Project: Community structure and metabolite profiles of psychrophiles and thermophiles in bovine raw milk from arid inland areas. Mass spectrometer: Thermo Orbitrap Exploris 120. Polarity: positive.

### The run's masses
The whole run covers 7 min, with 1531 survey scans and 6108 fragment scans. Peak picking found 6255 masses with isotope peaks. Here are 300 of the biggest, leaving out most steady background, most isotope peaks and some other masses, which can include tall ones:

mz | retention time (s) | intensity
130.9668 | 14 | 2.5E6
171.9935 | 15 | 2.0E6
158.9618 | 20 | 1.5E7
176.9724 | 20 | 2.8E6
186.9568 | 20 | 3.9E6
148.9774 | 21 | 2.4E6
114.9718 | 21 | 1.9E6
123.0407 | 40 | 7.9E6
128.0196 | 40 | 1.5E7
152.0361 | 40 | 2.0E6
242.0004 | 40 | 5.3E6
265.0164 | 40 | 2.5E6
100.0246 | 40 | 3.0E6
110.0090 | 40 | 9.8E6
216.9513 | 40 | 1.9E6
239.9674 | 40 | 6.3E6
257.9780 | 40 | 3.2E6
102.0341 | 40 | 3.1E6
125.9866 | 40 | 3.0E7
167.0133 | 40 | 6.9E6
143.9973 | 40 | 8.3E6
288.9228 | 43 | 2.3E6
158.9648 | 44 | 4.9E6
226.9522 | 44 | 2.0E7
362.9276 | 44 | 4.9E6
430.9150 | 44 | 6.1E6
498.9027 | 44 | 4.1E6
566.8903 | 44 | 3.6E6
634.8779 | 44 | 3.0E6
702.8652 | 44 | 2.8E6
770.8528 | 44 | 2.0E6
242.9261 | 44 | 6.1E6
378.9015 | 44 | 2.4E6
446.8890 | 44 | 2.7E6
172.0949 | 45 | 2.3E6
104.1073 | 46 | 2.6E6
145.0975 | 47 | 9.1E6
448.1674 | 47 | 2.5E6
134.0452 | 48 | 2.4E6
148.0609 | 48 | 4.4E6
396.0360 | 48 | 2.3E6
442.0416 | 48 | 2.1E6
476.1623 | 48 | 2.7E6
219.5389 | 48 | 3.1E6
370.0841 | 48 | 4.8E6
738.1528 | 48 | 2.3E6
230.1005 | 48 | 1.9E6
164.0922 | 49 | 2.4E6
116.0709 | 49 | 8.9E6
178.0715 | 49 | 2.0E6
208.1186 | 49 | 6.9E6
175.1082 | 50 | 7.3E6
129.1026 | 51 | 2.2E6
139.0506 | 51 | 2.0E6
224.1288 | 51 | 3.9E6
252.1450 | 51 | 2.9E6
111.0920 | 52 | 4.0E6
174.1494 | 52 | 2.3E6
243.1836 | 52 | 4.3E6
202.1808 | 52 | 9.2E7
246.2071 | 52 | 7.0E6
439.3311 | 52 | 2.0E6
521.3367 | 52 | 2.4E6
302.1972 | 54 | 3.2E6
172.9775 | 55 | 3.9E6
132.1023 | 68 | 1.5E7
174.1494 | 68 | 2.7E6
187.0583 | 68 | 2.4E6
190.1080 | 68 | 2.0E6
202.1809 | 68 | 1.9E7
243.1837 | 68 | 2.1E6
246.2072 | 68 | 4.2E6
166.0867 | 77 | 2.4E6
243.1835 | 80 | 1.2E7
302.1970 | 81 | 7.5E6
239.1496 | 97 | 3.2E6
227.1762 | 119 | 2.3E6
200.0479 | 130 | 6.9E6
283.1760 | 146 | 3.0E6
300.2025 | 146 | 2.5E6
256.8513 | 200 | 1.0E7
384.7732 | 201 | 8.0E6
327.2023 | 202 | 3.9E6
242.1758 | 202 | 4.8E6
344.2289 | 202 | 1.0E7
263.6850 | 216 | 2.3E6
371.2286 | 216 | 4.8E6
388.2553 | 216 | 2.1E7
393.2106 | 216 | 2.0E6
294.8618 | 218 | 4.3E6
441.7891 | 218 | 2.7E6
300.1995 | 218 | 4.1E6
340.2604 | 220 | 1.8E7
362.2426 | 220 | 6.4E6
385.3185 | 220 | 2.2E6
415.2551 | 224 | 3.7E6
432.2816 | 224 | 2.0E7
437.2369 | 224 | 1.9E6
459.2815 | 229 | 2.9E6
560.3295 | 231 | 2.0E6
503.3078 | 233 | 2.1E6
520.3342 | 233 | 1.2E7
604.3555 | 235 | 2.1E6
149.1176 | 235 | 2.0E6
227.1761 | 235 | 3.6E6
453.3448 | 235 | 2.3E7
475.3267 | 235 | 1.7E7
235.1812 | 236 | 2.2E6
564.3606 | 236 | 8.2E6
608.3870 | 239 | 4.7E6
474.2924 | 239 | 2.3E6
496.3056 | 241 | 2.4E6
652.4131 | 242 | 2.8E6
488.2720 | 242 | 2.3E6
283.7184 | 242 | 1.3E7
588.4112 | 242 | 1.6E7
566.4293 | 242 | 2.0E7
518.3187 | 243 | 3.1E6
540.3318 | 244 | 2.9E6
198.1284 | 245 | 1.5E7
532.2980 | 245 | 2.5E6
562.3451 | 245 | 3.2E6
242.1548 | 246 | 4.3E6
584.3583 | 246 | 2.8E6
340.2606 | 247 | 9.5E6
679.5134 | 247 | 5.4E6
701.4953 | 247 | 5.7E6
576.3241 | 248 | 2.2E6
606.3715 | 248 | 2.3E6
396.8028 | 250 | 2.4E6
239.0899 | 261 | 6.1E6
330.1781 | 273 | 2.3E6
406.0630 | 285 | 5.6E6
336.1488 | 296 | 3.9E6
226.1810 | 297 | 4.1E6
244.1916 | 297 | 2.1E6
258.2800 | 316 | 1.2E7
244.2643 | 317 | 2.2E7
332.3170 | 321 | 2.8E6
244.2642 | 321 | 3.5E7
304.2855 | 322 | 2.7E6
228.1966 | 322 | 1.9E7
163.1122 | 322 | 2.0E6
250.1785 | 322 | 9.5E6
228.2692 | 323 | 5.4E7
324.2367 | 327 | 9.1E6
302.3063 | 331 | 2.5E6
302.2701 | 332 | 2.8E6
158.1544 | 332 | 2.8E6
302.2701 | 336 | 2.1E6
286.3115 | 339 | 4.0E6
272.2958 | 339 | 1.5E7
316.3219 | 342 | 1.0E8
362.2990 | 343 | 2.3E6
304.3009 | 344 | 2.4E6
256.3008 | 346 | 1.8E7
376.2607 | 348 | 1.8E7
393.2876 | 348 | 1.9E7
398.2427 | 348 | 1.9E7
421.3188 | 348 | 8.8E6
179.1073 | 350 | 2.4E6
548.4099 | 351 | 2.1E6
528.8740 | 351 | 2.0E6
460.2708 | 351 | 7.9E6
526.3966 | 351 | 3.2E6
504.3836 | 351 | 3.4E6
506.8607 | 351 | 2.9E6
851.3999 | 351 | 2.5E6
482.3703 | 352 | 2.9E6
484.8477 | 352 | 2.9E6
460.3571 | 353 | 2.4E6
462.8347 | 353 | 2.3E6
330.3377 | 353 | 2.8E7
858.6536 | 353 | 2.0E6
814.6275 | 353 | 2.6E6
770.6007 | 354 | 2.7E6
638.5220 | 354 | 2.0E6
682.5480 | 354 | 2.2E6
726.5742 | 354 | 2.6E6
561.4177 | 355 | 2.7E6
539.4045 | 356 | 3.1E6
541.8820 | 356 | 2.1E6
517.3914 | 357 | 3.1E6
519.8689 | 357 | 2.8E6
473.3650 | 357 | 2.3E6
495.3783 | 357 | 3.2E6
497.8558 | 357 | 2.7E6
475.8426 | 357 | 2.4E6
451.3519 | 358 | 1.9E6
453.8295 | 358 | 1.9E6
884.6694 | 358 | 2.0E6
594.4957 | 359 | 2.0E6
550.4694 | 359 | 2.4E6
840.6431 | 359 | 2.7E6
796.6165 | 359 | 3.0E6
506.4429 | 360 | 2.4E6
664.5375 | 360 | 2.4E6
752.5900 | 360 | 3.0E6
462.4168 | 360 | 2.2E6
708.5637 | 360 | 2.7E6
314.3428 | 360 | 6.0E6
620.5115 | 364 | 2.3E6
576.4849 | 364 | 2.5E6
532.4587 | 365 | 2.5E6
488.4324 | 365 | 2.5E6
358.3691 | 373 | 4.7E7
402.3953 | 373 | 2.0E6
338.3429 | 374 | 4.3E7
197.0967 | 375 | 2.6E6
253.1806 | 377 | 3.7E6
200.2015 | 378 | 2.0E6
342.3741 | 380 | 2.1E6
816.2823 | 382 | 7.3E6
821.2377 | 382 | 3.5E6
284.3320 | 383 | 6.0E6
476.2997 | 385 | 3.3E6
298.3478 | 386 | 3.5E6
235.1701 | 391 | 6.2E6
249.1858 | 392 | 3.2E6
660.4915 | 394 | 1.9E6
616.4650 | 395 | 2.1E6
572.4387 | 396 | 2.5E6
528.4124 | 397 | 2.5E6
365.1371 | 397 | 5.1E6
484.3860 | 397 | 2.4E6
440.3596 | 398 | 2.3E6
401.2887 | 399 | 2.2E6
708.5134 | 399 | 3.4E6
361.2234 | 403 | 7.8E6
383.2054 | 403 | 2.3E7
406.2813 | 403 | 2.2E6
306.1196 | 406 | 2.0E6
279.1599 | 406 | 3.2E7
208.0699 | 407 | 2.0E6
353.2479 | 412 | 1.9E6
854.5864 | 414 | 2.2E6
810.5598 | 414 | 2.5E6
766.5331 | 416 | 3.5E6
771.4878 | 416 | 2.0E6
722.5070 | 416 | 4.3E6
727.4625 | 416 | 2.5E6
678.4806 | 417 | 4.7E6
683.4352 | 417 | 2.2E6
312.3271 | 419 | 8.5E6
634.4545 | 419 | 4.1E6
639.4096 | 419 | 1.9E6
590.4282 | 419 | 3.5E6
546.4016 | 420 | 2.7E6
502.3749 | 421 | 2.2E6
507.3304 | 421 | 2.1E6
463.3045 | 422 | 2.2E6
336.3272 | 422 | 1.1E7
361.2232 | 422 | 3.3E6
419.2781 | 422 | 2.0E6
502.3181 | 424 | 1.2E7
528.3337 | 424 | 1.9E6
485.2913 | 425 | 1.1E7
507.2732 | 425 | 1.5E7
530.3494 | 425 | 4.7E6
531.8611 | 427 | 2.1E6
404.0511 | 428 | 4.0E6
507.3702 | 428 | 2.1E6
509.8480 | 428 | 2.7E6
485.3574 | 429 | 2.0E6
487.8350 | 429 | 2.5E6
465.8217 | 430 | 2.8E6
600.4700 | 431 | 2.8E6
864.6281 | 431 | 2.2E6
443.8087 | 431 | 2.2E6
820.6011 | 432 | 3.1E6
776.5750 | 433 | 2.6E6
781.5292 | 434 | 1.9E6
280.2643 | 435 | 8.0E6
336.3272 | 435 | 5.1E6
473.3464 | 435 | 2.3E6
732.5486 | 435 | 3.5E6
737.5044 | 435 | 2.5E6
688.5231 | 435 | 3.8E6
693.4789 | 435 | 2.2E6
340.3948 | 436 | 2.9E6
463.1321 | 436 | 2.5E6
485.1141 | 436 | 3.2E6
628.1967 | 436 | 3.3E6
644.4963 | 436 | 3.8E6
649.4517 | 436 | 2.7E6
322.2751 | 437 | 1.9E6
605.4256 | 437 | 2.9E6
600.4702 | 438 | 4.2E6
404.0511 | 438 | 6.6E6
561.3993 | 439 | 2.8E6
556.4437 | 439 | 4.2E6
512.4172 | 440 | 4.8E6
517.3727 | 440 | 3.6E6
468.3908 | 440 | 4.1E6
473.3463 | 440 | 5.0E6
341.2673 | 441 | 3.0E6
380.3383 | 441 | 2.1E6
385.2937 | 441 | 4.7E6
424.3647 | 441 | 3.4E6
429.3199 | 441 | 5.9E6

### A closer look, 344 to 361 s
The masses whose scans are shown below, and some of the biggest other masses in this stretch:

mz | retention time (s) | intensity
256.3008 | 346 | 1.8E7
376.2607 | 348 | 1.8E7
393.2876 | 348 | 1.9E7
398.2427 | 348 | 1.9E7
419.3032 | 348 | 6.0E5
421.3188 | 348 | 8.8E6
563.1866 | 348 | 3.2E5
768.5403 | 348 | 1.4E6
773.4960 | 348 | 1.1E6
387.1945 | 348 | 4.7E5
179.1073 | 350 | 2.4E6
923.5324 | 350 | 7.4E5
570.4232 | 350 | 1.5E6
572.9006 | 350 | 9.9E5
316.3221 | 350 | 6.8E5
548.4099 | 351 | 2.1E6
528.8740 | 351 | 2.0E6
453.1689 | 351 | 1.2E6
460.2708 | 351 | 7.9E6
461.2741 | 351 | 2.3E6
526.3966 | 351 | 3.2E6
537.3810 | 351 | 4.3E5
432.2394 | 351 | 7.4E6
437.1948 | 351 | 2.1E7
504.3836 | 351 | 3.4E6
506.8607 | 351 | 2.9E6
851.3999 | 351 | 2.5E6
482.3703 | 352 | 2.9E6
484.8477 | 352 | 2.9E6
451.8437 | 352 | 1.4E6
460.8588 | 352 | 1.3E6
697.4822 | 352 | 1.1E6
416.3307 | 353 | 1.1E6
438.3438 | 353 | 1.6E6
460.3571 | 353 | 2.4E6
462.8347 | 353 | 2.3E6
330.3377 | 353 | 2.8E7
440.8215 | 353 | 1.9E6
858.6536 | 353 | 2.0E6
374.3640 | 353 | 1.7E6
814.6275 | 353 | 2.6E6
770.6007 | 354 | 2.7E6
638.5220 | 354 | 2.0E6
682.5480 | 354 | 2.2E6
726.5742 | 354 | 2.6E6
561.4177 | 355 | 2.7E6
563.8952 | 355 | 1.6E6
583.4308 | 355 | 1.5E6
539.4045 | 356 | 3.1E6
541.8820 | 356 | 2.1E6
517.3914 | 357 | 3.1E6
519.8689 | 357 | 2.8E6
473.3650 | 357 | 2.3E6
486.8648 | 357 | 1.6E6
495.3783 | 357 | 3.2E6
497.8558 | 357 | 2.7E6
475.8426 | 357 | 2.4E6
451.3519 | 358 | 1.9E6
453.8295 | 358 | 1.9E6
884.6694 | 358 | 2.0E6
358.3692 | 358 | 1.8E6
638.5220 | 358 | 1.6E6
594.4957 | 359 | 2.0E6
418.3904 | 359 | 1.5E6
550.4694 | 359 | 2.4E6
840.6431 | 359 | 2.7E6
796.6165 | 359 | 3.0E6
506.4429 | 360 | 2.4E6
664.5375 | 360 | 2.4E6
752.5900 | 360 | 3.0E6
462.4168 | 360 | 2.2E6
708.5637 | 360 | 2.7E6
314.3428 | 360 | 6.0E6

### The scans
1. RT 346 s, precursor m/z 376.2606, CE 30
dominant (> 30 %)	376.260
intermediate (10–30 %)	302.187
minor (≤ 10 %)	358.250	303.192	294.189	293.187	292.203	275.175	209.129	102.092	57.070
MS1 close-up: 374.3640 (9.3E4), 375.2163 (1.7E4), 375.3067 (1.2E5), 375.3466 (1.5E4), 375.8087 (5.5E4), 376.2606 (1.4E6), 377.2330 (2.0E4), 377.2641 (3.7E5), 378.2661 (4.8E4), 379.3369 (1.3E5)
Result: Ion formula C21H34N3O3+; adduct and structure open. Confidence 0.93.
Assigned peaks: 57.070 C4H9+ | 102.092 C5H12NO+ | 209.129 C11H17N2O2+ | 292.203 C16H26N3O2+ loss of C5H8O | 293.187 C16H25N2O3+ loss of C5H9N | 302.187 C17H24N3O2+ loss of C4H10O | 358.250 C21H32N3O2+ loss of H2O | 376.260 C21H34N3O3+ (precursor)

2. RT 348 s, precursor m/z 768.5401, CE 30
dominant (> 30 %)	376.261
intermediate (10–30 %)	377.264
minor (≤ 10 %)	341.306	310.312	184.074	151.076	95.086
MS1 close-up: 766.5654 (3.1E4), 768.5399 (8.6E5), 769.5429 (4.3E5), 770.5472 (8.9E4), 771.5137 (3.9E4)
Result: Appears at about the same time as scan 1, and together they fit one molecule, C21H33N3O3, as [M+H]+ there and [2M+NH4]+ here. Likely CC(C)(C)C(=O)Nc1cc(NC(=O)C(C)(C)C)cc(NC(=O)C(C)(C)C)c1 (C21H33N3O3, [2M+NH4]+). Another ion of the same compound would help confirm this. Confidence 0.72.
Assigned peaks: 376.261 C21H34N3O3+

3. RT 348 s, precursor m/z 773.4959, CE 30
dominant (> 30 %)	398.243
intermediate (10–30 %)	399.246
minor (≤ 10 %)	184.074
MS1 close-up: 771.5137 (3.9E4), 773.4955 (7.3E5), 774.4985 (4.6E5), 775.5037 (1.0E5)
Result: Appears at about the same time as scan 2, and the two masses fit one molecule, C21H33N3O3, as [2M+NH4]+ there and [2M+Na]+ here. Likely CC(C)(C)C(=O)Nc1cc(NC(=O)C(C)(C)C)cc(NC(=O)C(C)(C)C)c1 (C21H33N3O3, [2M+Na]+). Another ion of the same compound would help confirm this. Confidence 0.72.
Assigned peaks: 398.243 C21H33N3NaO3+

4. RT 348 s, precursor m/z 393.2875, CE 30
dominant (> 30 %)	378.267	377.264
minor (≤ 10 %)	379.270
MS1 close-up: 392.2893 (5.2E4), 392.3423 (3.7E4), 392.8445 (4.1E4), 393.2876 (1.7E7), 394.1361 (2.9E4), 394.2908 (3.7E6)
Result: Ion formula C21H37N4O3+; adduct and structure open. Another ion of the same compound would help confirm this.

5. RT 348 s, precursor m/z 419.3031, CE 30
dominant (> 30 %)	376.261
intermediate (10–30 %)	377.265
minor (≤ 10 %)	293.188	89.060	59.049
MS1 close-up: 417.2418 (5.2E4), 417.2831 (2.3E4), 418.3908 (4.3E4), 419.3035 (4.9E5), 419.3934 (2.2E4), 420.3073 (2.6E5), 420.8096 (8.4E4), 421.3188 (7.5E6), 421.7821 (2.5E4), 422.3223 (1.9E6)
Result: Ion formula probably C23H39N4O3+. Confidence 0.83.
Assigned peaks: 376.261 C21H34N3O3+ loss of C2H5N

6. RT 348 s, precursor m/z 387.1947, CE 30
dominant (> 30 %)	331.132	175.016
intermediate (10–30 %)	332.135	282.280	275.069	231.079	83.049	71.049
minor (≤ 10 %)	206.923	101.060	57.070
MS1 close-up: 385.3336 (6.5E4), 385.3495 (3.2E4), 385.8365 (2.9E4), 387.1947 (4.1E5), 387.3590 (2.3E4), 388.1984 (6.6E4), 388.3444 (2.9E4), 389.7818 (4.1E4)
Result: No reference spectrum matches. Candidate ion formulas, none certain: C19H32O6P+ 0.35. Mass differences fit C4H8 to 331.132. Low-mass fragments fit 101.060 C5H9O2+, 83.049 C5H7O+, 71.049 C4H7O+, 57.070 C4H9+.

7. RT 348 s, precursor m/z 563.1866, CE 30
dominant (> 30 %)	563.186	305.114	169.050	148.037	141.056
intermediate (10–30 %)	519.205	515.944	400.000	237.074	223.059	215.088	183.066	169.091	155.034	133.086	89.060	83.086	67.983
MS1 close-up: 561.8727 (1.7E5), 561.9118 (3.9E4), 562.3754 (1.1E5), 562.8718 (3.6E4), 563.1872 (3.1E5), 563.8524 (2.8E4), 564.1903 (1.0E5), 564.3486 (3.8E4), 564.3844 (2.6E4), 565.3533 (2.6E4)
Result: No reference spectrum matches. No formula scored well. Low-mass fragments fit 169.050 C8H9O4+, 133.086 C6H13O3+, 89.060 C4H9O2+. Commonly read as 89.060 (polyethylene glycol unit), though other structures fit.

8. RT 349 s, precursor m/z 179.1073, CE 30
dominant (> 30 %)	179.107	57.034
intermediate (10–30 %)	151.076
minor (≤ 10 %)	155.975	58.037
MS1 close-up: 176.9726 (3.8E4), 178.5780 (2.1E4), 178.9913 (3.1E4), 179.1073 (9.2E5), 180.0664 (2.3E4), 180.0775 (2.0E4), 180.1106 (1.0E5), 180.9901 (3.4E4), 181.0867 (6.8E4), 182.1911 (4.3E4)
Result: Ion formula C11H15O2+; adduct and structure open. Confidence 1.00.
Assigned peaks: 57.034 C3H5O+ | 151.076 C9H11O2+ loss of C2H4 | 179.107 C11H15O2+ (precursor)

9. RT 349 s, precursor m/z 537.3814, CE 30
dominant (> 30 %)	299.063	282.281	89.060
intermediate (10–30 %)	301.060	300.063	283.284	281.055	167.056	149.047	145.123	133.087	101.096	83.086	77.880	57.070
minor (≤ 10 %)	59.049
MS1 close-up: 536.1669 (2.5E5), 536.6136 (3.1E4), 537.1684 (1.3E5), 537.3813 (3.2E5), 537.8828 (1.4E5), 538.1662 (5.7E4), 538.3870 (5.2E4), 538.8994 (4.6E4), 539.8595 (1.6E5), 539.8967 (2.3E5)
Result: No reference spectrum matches. No formula scored well. Low-mass fragments fit 149.047 C6H5N4O+, 145.123 C8H17O2+, 133.087 C6H13O3+, 101.096 C6H13O+, 89.060 C4H9O2+, 83.086 C6H11+, 59.049 C3H7O+, 57.070 C4H9+. Commonly read as 133.087 (polyethylene glycol unit), 89.060 (polyethylene glycol unit), though other structures fit. The spectrum may be mixed.

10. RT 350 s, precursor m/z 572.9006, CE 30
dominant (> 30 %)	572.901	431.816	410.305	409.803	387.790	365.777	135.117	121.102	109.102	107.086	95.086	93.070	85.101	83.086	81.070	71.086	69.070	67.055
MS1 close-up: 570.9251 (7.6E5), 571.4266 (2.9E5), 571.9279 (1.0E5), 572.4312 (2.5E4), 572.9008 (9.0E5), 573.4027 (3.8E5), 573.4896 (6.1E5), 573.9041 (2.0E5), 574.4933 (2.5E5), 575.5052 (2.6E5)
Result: Likely multiply charged ion. Another ion of the same compound would help confirm this. Confidence 0.90. The spectrum may be mixed.

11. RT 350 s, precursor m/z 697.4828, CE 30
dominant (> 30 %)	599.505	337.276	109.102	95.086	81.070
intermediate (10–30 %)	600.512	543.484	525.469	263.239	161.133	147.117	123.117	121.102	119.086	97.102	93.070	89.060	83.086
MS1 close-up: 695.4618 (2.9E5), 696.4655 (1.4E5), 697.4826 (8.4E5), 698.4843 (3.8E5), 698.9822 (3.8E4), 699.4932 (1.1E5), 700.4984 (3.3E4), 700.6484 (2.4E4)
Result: Tentatively the lipid PA 36:4 (C39H69O8P, [M+H]+). Confidence 0.56.
Assigned peaks: 81.070 C6H9+ | 83.086 C6H11+ | 93.070 C7H9+ | 95.086 C7H11+ | 97.102 C7H13+ | 109.102 C8H13+ | 119.086 C9H11+ | 121.102 C9H13+ | 123.117 C9H15+ | 147.117 C11H15+ | 161.133 C12H17+ | 525.469 C36H61O2+ | 599.505 C39H67O4+ loss of H3PO4 | 600.512 C39H68O4+•

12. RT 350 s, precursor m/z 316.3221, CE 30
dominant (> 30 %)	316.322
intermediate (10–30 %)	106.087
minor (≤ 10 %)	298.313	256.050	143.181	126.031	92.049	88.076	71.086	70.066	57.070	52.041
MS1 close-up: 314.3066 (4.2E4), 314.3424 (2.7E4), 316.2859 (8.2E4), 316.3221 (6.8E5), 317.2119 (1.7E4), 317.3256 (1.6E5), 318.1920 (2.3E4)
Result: Ion formula C19H42NO2+; adduct and structure open. Confidence 1.00.
Assigned peaks: 57.070 C4H9+ | 71.086 C5H11+ | 143.181 C10H23+ | 316.322 C19H42NO2+ (precursor)

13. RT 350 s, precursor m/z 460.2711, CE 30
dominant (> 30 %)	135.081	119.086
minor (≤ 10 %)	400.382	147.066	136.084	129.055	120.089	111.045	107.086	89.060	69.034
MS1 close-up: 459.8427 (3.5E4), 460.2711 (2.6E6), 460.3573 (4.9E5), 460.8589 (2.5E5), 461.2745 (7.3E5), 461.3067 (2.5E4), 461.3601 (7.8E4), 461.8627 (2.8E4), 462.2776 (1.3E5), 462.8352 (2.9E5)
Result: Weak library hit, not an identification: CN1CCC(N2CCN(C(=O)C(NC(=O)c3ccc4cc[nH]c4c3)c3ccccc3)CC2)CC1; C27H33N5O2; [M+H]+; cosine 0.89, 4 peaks. Candidate ion formulas, none certain: C26H38NO6+ 0.90. If C26H38NO6+: assigned ions: 135.081 C9H11O+, 129.055 C6H9O3+, 119.086 C9H11+, 69.034 C4H5O+.

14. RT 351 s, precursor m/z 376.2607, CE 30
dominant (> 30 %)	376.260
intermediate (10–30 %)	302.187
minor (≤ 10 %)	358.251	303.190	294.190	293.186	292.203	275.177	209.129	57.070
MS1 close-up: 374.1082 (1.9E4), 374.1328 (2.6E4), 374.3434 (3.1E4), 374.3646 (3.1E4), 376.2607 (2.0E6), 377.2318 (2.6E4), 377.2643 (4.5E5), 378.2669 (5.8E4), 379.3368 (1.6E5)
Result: Appears at about the same time as scan 2, and together they fit one molecule, C21H33N3O3, as [2M+NH4]+ there and [M+H]+ here. So this ion is probably C21H34N3O3+.
Assigned peaks: 57.070 C4H9+ | 209.129 C11H17N2O2+ | 275.177 C16H23N2O2+ | 292.203 C16H26N3O2+ loss of C5H8O | 293.186 C16H25N2O3+ loss of C5H9N | 302.187 C17H24N3O2+ loss of C4H10O | 358.251 C21H32N3O2+ loss of H2O | 376.260 C21H34N3O3+ (precursor)

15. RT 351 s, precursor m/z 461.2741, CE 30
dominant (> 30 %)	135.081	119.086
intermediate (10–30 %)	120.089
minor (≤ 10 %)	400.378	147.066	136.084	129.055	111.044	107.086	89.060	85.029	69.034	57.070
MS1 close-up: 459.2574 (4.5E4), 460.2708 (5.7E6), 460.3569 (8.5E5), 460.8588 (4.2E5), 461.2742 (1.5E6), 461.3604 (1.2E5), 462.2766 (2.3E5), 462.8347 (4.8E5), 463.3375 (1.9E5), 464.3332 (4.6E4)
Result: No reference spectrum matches. No formula scored well. Low-mass fragments fit 135.081 C9H11O+, 119.086 C9H11+, 89.060 C4H9O2+, 69.034 C4H5O+.

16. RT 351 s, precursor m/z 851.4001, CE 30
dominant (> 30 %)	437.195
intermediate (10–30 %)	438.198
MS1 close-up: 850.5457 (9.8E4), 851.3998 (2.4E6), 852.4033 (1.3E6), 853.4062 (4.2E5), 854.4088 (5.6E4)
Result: Ion formula probably C48H60NaO12+. Confidence 0.73.
Assigned peaks: 437.195 C24H30NaO6+

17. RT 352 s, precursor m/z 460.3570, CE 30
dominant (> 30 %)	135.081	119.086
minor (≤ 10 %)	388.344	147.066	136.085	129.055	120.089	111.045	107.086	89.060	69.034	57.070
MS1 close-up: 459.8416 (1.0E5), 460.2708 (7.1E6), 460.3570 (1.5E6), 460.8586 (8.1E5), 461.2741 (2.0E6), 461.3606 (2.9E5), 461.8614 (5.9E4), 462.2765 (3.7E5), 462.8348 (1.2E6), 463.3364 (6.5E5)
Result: Likely multiply charged ion. Another ion of the same compound would help confirm this. Confidence 0.90. The spectrum may be mixed.

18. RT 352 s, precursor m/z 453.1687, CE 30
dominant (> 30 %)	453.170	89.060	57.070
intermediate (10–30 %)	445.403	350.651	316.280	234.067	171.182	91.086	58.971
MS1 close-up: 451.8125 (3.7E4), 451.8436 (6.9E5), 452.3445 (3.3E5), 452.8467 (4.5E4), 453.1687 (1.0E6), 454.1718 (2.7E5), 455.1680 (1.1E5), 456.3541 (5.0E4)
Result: Ion formula C24H30KO6+; adduct and structure open. Another ion of the same compound would help confirm this. Confidence 0.96.
Assigned peaks: 57.070 C4H9+ | 453.170 C24H30KO6+ (precursor)

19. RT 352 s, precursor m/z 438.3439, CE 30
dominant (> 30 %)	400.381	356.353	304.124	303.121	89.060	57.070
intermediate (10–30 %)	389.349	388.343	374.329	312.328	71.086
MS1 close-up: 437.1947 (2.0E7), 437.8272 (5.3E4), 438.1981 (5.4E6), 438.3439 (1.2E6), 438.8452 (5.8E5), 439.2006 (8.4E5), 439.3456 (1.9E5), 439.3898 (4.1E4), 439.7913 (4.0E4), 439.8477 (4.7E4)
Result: Likely multiply charged ion. Another ion of the same compound would help confirm this. Confidence 0.90. The spectrum may be mixed.

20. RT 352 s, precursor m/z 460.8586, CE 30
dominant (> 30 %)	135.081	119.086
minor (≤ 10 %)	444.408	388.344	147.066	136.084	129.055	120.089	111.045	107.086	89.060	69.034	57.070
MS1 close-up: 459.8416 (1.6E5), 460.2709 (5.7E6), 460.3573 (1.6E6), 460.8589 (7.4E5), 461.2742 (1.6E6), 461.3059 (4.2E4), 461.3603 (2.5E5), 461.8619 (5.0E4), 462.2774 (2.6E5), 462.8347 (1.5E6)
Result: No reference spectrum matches. No formula scored well. Low-mass fragments fit 135.081 C9H11O+, 119.086 C9H11+, 89.060 C4H9O2+, 69.034 C4H5O+. The spectrum may be mixed.

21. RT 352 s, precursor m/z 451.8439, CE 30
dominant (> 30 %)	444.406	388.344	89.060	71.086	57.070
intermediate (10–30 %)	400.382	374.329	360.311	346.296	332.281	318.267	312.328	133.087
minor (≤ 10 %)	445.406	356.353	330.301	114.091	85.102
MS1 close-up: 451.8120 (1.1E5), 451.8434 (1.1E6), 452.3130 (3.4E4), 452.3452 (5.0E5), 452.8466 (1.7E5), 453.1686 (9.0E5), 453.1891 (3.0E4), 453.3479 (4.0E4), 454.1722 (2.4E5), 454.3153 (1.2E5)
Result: Likely multiply charged ion. Another ion of the same compound would help confirm this. Confidence 0.90.

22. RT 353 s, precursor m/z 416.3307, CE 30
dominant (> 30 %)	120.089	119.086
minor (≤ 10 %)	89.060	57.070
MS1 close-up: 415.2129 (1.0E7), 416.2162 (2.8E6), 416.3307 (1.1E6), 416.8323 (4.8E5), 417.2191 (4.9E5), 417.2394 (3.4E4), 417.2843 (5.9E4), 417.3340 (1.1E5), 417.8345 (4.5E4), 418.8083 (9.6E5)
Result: Likely multiply charged ion. Another ion of the same compound would help confirm this. Confidence 0.90. The spectrum may be mixed.

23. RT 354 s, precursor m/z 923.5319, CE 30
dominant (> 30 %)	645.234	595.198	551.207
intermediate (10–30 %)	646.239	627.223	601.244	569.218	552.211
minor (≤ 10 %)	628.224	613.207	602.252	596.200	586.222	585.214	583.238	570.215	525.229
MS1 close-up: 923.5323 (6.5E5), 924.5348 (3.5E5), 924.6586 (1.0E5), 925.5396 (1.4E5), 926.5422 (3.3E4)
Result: Ion formula probably C55H72N4NaO7+. Confidence 0.62.
Assigned peaks: 569.218 C33H30N4NaO4+ | 595.198 C34H28N4NaO5+ | 601.244 C34H34N4NaO5+ | 613.207 C34H30N4NaO6+ | 627.223 C35H32N4NaO6+ | 645.234 C35H34N4NaO7+

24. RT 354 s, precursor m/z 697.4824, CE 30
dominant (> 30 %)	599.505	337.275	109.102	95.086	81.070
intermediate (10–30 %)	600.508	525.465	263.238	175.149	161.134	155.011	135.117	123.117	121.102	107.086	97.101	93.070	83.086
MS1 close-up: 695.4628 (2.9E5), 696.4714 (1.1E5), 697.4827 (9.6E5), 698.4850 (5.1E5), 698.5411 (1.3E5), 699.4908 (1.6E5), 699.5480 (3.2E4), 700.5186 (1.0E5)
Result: Tentatively the lipid PA 36:4 (C39H69O8P, [M+H]+). Confidence 0.56.
Assigned peaks: 81.070 C6H9+ | 83.086 C6H11+ | 93.070 C7H9+ | 95.086 C7H11+ | 97.101 C7H13+ | 107.086 C8H11+ | 109.102 C8H13+ | 121.102 C9H13+ | 123.117 C9H15+ | 135.117 C10H15+ | 155.011 C3H8O5P+ | 161.134 C12H17+ | 175.149 C13H19+ | 263.238 C18H31O+ | 337.275 C21H37O3+ | 599.505 C39H67O4+ loss of H3PO4

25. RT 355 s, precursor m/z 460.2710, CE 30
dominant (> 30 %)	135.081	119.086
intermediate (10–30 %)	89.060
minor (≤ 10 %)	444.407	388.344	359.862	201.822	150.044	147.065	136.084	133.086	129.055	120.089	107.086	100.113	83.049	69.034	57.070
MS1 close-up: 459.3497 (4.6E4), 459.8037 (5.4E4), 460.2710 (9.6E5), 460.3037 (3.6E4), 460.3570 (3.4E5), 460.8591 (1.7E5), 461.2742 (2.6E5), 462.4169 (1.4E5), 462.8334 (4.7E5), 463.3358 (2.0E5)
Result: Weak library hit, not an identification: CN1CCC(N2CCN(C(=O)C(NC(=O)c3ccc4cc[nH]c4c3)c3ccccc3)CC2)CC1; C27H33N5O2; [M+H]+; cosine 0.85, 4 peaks. No formula scored well. Low-mass fragments fit 135.081 C9H11O+, 119.086 C9H11+, 89.060 C4H9O2+, 69.034 C4H5O+, 57.070 C4H9+.

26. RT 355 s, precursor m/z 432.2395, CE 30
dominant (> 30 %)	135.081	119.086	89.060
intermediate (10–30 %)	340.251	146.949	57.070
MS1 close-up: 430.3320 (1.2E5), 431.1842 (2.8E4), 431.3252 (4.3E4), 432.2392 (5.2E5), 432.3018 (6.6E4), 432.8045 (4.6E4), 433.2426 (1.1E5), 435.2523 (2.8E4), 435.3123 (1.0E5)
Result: Comes out with scan 18, and the two masses fit one molecule, C24H30O6, as [M+K]+ there and [M+NH4]+ here. So this ion is probably C24H34NO6+.
Assigned peaks: 57.070 C4H9+ | 119.086 C9H11+ | 135.081 C9H11O+

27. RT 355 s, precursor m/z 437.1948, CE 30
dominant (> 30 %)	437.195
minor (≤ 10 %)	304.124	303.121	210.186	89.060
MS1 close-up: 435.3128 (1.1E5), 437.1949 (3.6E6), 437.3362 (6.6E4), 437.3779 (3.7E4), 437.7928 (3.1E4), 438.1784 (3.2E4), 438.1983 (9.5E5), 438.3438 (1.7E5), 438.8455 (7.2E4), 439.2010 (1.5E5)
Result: Comes out with scan 18, and the two masses fit one molecule, C24H30O6, as [M+K]+ there and [M+Na]+ here. So this ion is probably C24H30NaO6+.
Assigned peaks: 303.121 C15H20NaO5+ | 437.195 C24H30NaO6+ (precursor)
Possible structures for C24H30O6 [M+Na]+ (probability): Dimethyldibenzylidene sorbitol, Cc1ccc(C2OC3COC(c4ccc(C)c(C)c4)OC3C(C(O)CO)O2)cc1C: 0.42 | CCc1ccc(C2OC3COC(c4ccc(CC)cc4)OC3C(C(O)CO)O2)cc1: 0.09 | other: 0.49

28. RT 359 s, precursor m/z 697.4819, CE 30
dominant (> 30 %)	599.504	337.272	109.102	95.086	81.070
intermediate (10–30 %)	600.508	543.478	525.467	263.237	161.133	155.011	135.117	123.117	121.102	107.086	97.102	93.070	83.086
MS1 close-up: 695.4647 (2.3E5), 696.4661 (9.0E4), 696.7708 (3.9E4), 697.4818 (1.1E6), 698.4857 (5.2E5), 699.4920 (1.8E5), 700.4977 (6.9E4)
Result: Tentatively the lipid PA 36:4 (C39H69O8P, [M+H]+). Confidence 0.56.
Assigned peaks: 81.070 C6H9+ | 83.086 C6H11+ | 93.070 C7H9+ | 95.086 C7H11+ | 97.102 C7H13+ | 107.086 C8H11+ | 109.102 C8H13+ | 121.102 C9H13+ | 123.117 C9H15+ | 135.117 C10H15+ | 155.011 C3H8O5P+ | 161.133 C12H17+ | 263.237 C18H31O+ | 525.467 C36H61O2+ | 543.478 C36H63O3+ | 599.504 C39H67O4+ loss of H3PO4

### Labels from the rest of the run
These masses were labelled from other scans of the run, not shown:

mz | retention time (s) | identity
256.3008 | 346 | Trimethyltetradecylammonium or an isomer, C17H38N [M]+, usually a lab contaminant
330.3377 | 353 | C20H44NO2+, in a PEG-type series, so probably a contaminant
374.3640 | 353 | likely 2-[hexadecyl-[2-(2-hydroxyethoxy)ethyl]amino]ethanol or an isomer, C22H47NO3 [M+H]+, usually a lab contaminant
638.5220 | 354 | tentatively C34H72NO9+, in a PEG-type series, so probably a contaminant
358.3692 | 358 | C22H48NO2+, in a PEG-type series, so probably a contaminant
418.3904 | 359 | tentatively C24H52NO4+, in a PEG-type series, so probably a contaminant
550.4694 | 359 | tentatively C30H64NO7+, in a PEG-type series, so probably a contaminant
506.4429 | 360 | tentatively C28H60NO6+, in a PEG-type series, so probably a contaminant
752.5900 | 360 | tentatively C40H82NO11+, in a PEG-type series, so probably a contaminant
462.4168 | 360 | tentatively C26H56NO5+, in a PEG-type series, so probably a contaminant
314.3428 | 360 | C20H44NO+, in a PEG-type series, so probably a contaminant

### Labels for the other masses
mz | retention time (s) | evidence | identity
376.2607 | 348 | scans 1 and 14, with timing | probably [M+H]+ of the molecule that gives 768.5403 (C21H33N3O3), usually a lab contaminant
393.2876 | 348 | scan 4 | probably C21H37N4O3+, which with 398.2427 fits [M+NH4]+ of C21H33N3O3
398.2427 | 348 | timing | probably [M+Na]+ of the molecule that gives 393.2876 (C21H33N3O3)
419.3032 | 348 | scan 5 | tentatively C23H39N4O3+
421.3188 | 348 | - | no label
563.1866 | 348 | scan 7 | no label
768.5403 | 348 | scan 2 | likely CC(C)(C)C(=O)Nc1cc(NC(=O)C(C)(C)C)cc(NC(=O)C(C)(C)C)c1, C21H33N3O3 [2M+NH4]+, usually a lab contaminant
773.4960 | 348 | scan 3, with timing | probably [2M+Na]+ of the molecule that gives 768.5403 (C21H33N3O3), usually a lab contaminant
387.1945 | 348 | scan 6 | no label
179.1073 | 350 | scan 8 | C11H15O2+
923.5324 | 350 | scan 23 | tentatively C55H72N4NaO7+
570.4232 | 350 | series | probably a PEG-type polymer or detergent, one of a series 44.026 Da apart in neutral mass
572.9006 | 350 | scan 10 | probably a multiply charged ion, in a PEG-type series, so probably a contaminant
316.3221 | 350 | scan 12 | C19H42NO2+
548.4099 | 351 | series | probably a PEG-type polymer or detergent, one of a series 44.026 Da apart in neutral mass
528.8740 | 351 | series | probably a PEG-type polymer or detergent, one of a series 44.026 Da apart in neutral mass
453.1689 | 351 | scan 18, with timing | probably [M+K]+ of the molecule that gives 437.1948 (C24H30O6)
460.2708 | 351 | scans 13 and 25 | no label
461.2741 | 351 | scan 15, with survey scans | probably an isotope peak of 460.2708
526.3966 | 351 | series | probably a PEG-type polymer or detergent, one of a series 44.026 Da apart in neutral mass
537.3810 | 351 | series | probably a PEG-type polymer or detergent, one of a series 44.026 Da apart in neutral mass
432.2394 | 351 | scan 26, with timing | probably [M+NH4]+ of the molecule that gives 437.1948 (C24H30O6)
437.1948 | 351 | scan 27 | C24H30NaO6+, which with 432.2394, 453.1689 and 851.3999 fits [M+Na]+ of C24H30O6
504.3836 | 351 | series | probably a PEG-type polymer or detergent, one of a series 44.026 Da apart in neutral mass
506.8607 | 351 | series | probably a PEG-type polymer or detergent, one of a series 44.026 Da apart in neutral mass
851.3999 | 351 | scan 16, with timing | probably [2M+Na]+ of the molecule that gives 437.1948 (C24H30O6)
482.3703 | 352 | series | probably a PEG-type polymer or detergent, one of a series 44.026 Da apart in neutral mass
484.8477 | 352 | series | probably a PEG-type polymer or detergent, one of a series 44.026 Da apart in neutral mass
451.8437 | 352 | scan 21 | probably a multiply charged ion, in a PEG-type series, so probably a contaminant
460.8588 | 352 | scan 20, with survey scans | probably an isotope peak of 460.3571
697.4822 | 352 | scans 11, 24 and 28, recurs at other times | tentatively PA 36:4, C39H69O8P [M+H]+ (perhaps background, or a peak's tail)
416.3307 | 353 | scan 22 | probably a multiply charged ion, in a PEG-type series, so probably a contaminant
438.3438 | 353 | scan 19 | probably a multiply charged ion, in a PEG-type series, so probably a contaminant
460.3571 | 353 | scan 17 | probably a multiply charged ion, in a PEG-type series, so probably a contaminant
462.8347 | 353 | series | probably a PEG-type polymer or detergent, one of a series 44.026 Da apart in neutral mass
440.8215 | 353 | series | probably a PEG-type polymer or detergent, one of a series 44.026 Da apart in neutral mass
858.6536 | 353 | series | probably a PEG-type polymer or detergent, one of a series 44.026 Da apart in neutral mass
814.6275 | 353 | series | probably a PEG-type polymer or detergent, one of a series 44.026 Da apart in neutral mass
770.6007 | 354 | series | probably a PEG-type polymer or detergent, one of a series 44.026 Da apart in neutral mass
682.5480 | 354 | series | probably a PEG-type polymer or detergent, one of a series 44.026 Da apart in neutral mass
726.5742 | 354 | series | probably a PEG-type polymer or detergent, one of a series 44.026 Da apart in neutral mass
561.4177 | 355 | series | probably a PEG-type polymer or detergent, one of a series 44.026 Da apart in neutral mass
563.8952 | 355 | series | probably a PEG-type polymer or detergent, one of a series 44.026 Da apart in neutral mass
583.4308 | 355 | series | probably a PEG-type polymer or detergent, one of a series 44.026 Da apart in neutral mass
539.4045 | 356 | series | probably a PEG-type polymer or detergent, one of a series 44.026 Da apart in neutral mass
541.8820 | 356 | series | probably a PEG-type polymer or detergent, one of a series 44.026 Da apart in neutral mass
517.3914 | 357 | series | probably a PEG-type polymer or detergent, one of a series 44.026 Da apart in neutral mass
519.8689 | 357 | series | probably a PEG-type polymer or detergent, one of a series 44.026 Da apart in neutral mass
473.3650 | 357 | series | probably a PEG-type polymer or detergent, one of a series 44.026 Da apart in neutral mass
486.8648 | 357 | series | probably a PEG-type polymer or detergent, one of a series 44.026 Da apart in neutral mass
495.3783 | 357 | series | probably a PEG-type polymer or detergent, one of a series 44.026 Da apart in neutral mass
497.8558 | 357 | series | probably a PEG-type polymer or detergent, one of a series 44.026 Da apart in neutral mass
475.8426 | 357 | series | probably a PEG-type polymer or detergent, one of a series 44.026 Da apart in neutral mass
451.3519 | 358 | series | probably a PEG-type polymer or detergent, one of a series 44.026 Da apart in neutral mass
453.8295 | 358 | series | probably a PEG-type polymer or detergent, one of a series 44.026 Da apart in neutral mass
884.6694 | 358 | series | probably a PEG-type polymer or detergent, one of a series 44.026 Da apart in neutral mass
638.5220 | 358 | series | probably a PEG-type polymer or detergent, one of a series 44.026 Da apart in neutral mass
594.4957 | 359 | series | probably a PEG-type polymer or detergent, one of a series 44.026 Da apart in neutral mass
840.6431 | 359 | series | probably a PEG-type polymer or detergent, one of a series 44.026 Da apart in neutral mass
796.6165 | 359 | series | probably a PEG-type polymer or detergent, one of a series 44.026 Da apart in neutral mass
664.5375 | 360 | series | probably a PEG-type polymer or detergent, one of a series 44.026 Da apart in neutral mass
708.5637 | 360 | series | probably a PEG-type polymer or detergent, one of a series 44.026 Da apart in neutral mass

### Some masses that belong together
- At 348 s, 3 masses probably come from one molecule, likely CC(C)(C)C(=O)Nc1cc(NC(=O)C(C)(C)C)cc(NC(=O)C(C)(C)C)c1 (C21H33N3O3), usually a lab contaminant: 768.5403 [2M+NH4]+, 376.2607 [M+H]+ and 773.4960 [2M+Na]+.
- At 348 s, 2 masses probably come from one molecule, C21H33N3O3: 393.2876 [M+NH4]+ and 398.2427 [M+Na]+.
- At 351 s, 4 masses probably come from one molecule, C24H30O6: 437.1948 [M+Na]+, 432.2394 [M+NH4]+, 453.1689 [M+K]+ and 851.3999 [2M+Na]+.